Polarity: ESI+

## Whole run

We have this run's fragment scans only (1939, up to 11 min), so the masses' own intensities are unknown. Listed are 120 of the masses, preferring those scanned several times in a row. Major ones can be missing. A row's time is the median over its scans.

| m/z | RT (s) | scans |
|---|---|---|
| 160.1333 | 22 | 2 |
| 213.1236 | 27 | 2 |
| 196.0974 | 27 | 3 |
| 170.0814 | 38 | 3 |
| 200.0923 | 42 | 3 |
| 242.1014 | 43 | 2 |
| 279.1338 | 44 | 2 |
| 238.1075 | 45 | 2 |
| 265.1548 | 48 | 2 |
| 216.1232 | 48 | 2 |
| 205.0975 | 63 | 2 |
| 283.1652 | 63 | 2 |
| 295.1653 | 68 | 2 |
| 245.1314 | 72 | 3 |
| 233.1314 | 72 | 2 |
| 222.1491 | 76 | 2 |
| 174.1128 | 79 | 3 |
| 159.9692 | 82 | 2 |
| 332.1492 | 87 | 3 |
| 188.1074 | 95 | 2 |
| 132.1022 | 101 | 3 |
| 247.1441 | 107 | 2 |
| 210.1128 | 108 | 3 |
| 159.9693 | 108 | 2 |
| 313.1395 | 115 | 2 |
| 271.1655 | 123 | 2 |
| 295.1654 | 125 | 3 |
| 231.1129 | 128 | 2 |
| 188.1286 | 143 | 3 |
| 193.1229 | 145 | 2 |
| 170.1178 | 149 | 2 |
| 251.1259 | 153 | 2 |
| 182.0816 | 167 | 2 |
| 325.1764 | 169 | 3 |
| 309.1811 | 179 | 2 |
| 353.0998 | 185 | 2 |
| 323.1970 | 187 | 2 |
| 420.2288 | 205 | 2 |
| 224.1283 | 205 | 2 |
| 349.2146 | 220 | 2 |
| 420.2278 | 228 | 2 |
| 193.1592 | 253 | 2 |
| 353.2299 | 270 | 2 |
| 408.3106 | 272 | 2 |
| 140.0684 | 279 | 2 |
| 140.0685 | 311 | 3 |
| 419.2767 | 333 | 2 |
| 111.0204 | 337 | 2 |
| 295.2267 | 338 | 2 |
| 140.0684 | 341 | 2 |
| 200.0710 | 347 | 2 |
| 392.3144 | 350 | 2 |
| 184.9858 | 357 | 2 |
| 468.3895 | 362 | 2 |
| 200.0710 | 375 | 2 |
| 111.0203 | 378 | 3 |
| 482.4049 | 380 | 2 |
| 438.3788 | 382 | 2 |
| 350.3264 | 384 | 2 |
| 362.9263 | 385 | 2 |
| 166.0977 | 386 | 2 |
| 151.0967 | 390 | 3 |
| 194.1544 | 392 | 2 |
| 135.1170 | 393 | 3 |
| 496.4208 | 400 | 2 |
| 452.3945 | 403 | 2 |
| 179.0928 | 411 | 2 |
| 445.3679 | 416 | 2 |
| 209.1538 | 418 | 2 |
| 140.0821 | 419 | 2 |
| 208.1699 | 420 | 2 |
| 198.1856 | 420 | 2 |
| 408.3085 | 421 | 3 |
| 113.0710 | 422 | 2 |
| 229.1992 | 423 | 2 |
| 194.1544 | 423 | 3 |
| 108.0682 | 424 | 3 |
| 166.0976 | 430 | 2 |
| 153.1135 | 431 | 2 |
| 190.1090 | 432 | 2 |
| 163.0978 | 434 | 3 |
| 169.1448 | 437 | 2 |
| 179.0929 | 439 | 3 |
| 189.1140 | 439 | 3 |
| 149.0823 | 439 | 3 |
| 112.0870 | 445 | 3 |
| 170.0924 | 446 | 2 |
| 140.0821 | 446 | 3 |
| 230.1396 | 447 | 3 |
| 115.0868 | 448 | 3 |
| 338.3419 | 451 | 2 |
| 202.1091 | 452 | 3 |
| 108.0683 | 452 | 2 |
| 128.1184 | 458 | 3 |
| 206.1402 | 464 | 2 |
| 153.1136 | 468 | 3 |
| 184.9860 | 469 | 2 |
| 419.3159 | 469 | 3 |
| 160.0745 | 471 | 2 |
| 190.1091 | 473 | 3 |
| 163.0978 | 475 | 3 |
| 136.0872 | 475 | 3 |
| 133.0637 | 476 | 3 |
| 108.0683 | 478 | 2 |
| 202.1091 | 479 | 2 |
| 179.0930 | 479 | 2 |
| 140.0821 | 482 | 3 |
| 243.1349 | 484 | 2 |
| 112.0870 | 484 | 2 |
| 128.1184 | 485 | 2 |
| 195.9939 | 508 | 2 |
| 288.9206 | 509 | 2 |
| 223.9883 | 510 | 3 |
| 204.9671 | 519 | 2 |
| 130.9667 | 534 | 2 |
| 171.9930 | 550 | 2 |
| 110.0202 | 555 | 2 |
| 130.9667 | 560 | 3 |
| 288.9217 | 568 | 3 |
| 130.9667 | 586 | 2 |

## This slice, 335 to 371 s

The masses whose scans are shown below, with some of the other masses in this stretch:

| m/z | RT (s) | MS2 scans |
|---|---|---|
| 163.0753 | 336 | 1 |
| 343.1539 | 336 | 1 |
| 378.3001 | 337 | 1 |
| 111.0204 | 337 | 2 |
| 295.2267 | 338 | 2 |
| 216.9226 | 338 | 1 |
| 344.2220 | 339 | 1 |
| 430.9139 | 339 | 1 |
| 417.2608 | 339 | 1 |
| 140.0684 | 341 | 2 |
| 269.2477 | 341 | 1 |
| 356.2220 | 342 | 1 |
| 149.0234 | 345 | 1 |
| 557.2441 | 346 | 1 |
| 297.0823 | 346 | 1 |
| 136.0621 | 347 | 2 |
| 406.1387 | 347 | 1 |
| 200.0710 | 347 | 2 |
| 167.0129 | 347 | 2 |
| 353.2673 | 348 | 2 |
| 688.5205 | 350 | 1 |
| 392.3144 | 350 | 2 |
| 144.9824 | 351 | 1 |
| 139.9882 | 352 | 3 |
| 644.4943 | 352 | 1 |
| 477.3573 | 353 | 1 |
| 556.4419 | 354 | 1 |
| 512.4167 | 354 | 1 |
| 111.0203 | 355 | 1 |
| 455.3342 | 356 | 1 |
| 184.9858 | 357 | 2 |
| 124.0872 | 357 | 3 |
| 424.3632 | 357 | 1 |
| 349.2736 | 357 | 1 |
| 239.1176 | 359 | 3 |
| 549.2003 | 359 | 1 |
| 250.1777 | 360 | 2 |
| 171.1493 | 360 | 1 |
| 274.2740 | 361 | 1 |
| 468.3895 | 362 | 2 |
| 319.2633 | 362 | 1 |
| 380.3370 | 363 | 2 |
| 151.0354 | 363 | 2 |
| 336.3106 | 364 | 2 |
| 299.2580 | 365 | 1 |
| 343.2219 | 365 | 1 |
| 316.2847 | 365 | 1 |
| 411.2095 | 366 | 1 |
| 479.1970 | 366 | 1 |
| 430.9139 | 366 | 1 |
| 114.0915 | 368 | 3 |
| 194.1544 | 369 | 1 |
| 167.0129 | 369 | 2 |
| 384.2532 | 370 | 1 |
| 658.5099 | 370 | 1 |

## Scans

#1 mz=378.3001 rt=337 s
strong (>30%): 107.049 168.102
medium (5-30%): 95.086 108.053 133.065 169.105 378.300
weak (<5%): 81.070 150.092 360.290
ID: The ion is C23H40NO3+. Estimated probability 1.00.

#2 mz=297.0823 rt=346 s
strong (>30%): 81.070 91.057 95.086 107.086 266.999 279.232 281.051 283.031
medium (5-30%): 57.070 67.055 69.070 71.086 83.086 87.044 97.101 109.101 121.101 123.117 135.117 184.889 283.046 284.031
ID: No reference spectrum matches. Formula: undetermined. By mass alone: 95.086 C7H11+, 83.086 C6H11+, 81.070 C6H9+, 69.070 C5H9+, 67.055 C5H7+.

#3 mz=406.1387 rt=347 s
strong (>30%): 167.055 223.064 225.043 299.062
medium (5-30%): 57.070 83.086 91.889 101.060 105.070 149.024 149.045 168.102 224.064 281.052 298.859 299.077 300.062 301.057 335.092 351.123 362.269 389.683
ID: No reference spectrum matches. Formula: undetermined. By mass alone: 105.070 C8H9+, 101.060 C5H9O2+, 83.086 C6H11+, 57.070 C4H9+.

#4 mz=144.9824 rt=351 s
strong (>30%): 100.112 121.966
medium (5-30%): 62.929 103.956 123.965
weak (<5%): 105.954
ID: Likely inorganic or metal-containing ion. Estimated probability 0.80.

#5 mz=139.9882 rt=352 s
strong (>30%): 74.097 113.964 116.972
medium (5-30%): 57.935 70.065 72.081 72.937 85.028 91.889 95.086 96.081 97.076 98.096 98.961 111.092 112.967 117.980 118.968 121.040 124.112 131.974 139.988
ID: Likely inorganic or metal-containing ion. A better scan would help confirm this. Estimated probability 0.78.

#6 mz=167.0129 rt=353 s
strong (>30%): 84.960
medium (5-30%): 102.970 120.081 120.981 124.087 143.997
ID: Likely inorganic or metal-containing ion. Estimated probability 0.80.

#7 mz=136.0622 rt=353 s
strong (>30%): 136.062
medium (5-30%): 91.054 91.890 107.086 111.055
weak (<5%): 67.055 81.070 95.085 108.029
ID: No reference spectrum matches. Formula: undetermined. By mass alone: 91.054 C7H7+, 67.055 C5H7+. Commonly read as 91.054 (benzyl or tropylium), though other structures fit.

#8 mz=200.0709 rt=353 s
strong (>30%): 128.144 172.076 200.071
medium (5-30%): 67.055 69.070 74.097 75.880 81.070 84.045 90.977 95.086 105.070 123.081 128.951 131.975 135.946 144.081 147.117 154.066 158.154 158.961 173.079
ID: Best ion formula, uncertain: C12H10NO2+. The call may need more than this one scan. Much of the strong signal is not assigned to this ion.

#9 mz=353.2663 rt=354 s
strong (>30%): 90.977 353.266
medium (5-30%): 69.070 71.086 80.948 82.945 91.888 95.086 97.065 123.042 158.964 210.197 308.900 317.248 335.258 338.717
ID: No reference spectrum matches. Formula: undetermined. By mass alone: 97.065 C6H9O+, 95.086 C7H11+, 71.086 C5H11+, 69.070 C5H9+.

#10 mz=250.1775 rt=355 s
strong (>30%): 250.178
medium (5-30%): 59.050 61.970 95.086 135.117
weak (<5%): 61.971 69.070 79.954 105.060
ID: Likely formula C13H25NO2 ([M+Na]+, ion C13H25NNaO2+). Another ion of the same compound would help confirm this. Estimated probability 0.80.

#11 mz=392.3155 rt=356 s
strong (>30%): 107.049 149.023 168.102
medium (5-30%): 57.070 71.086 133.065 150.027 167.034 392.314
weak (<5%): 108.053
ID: Best ion formula, uncertain: C24H42NO3+. A better scan would help confirm this. Estimated probability 0.86.

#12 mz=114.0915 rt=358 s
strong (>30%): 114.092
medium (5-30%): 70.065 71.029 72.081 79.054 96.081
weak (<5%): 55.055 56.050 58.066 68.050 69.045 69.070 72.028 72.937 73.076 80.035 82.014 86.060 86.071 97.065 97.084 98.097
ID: Likely formula C6H11NO ([M+H]+, ion C6H12NO+). Estimated probability 0.72.

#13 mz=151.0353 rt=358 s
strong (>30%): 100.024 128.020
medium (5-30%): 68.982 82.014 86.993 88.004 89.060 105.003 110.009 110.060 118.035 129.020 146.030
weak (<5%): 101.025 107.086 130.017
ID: Probably not a sample metabolite as such: magnesium adduct ion, MgC5H7N2O2+. Estimated probability 0.79.

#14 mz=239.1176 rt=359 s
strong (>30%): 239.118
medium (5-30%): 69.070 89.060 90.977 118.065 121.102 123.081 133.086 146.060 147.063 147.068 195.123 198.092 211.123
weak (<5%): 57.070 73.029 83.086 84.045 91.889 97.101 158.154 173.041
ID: Likely formula C15H14N2O ([M+H]+, ion C15H15N2O+). A better scan would help confirm this. Estimated probability 0.71.

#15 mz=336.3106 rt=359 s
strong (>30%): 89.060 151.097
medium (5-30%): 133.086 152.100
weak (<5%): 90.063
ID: Likely Triethylene Glycol Monododecyl Ether, CCCCCCCCCCCCOCCOCCOCCO or a close isomer (C18H38O4, [M+NH4]+). Estimated probability 0.78. Likely class: Organooxygen compounds.

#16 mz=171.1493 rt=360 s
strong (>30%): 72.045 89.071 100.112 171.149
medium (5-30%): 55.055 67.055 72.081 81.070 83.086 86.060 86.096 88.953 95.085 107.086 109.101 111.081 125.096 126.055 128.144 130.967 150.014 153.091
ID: Likely formula C9H18N2O ([M+H]+, ion C9H19N2O+). Estimated probability 0.89.
Structure candidates for C9H18N2O [M+H]+, most likely first:
3-amino-N-cyclohexylpropanamide, NCCC(=O)NC1CCCCC1, p=0.04
1-Cyclohexyl-3-ethylurea, CCNC(=O)NC1CCCCC1, p=0.04
2-amino-N-cyclohexylpropanamide, CC(N)C(=O)NC1CCCCC1, p=0.03
something else, p=0.89

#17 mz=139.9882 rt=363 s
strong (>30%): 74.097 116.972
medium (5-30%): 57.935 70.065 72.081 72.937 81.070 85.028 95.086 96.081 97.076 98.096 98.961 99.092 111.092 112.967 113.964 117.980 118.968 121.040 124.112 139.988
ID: Likely inorganic or metal-containing ion. Estimated probability 0.80.

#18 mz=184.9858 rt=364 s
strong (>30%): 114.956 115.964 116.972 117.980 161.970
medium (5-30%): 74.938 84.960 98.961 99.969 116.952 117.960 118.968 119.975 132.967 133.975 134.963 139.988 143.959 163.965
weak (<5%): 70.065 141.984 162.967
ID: Likely inorganic or metal-containing ion. Estimated probability 0.80.

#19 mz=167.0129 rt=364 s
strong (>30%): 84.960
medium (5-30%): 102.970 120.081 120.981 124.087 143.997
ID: Probably not a sample metabolite as such: calcium adduct ion, CaC5H7N2O2+. Estimated probability 0.89.

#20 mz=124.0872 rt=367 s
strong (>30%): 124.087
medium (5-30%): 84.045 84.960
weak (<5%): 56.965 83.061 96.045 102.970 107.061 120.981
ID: Best ion formula, uncertain: C6H10N3+. The call may need more than this one scan.

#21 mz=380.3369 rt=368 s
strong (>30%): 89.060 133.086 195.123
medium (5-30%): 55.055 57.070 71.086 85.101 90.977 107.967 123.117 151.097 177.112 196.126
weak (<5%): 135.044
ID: [M+NH4]+ of C20H42O5; a weak lead is 3,6,9,12-Tetraoxatetracosan-1-ol, CCCCCCCCCCCCOCCOCCOCCOCCO or something close to it. Estimated probability 0.68. Likely class: Organooxygen compounds.

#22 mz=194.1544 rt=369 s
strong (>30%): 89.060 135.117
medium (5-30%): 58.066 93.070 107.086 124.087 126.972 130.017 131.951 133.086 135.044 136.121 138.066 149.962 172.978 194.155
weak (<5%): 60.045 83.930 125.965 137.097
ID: Best ion formula, uncertain: C12H20NO+. The call may need more than this one scan. Estimated probability 0.73.

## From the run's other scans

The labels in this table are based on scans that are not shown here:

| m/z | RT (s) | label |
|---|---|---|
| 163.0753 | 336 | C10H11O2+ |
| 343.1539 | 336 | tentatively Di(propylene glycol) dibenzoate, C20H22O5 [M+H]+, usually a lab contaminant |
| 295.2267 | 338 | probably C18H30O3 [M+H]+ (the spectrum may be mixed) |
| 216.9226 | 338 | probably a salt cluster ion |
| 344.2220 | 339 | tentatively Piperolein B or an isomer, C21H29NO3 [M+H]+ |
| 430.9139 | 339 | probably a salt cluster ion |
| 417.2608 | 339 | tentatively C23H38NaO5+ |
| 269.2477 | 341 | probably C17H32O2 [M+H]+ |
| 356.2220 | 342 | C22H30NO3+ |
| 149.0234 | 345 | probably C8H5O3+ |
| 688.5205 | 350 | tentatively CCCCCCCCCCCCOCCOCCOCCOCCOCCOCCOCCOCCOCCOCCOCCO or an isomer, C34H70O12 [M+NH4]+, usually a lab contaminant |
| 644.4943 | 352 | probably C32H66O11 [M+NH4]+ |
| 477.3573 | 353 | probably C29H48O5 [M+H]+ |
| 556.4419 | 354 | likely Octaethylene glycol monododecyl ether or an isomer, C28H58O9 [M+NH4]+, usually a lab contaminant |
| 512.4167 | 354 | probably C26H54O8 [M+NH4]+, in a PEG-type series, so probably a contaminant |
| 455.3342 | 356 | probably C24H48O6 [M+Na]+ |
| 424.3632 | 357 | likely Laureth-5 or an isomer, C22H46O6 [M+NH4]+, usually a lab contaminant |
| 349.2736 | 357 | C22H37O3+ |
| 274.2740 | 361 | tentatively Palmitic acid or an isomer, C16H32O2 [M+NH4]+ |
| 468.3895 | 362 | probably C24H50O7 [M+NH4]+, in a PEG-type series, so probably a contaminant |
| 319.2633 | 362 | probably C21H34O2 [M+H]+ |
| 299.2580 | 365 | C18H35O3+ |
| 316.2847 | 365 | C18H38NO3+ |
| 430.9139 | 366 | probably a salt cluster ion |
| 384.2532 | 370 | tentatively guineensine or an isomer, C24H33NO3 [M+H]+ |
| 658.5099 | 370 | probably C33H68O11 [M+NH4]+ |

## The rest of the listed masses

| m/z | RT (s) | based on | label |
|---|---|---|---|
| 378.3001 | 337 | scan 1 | C23H40NO3+ |
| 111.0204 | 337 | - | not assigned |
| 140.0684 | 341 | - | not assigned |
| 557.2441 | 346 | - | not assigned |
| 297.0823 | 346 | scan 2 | not assigned |
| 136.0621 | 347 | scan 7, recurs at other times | not assigned (perhaps background, or a peak's tail) |
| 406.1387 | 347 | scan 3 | not assigned |
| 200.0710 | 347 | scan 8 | tentatively C12H10NO2+ (the spectrum may be mixed) |
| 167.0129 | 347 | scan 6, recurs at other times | probably an inorganic or metal-containing ion (perhaps background, or a peak's tail) |
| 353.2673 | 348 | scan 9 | not assigned |
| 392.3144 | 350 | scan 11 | tentatively C24H42NO3+ |
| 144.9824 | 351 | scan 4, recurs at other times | probably an inorganic or metal-containing ion (perhaps background, or a peak's tail) |
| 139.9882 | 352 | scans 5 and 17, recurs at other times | probably an inorganic or metal-containing ion (perhaps background, or a peak's tail) |
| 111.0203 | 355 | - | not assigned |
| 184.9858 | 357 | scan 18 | probably an inorganic or metal-containing ion |
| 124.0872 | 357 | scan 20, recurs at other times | tentatively C6H10N3+ (perhaps background, or a peak's tail) |
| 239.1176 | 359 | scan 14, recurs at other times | probably C15H14N2O [M+H]+ (perhaps background, or a peak's tail) |
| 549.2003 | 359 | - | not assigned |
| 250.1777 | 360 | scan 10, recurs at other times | probably C13H25NO2 [M+Na]+ (perhaps background, or a peak's tail) |
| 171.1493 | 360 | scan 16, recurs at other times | probably C9H18N2O [M+H]+ (perhaps background, or a peak's tail) |
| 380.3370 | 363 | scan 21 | tentatively 3,6,9,12-Tetraoxatetracosan-1-ol or an isomer, C20H42O5 [M+NH4]+, usually a lab contaminant |
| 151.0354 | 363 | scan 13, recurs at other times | probably a magnesium adduct ion (perhaps background, or a peak's tail) |
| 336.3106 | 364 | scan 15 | likely Triethylene Glycol Monododecyl Ether or an isomer, C18H38O4 [M+NH4]+, usually a lab contaminant |
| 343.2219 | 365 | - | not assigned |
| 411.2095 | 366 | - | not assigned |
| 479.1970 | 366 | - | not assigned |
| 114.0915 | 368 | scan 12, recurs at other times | probably C6H11NO [M+H]+ (perhaps background, or a peak's tail) |
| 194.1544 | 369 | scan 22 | tentatively C12H20NO+ |
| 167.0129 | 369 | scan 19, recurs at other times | probably a calcium adduct ion (perhaps background, or a peak's tail) |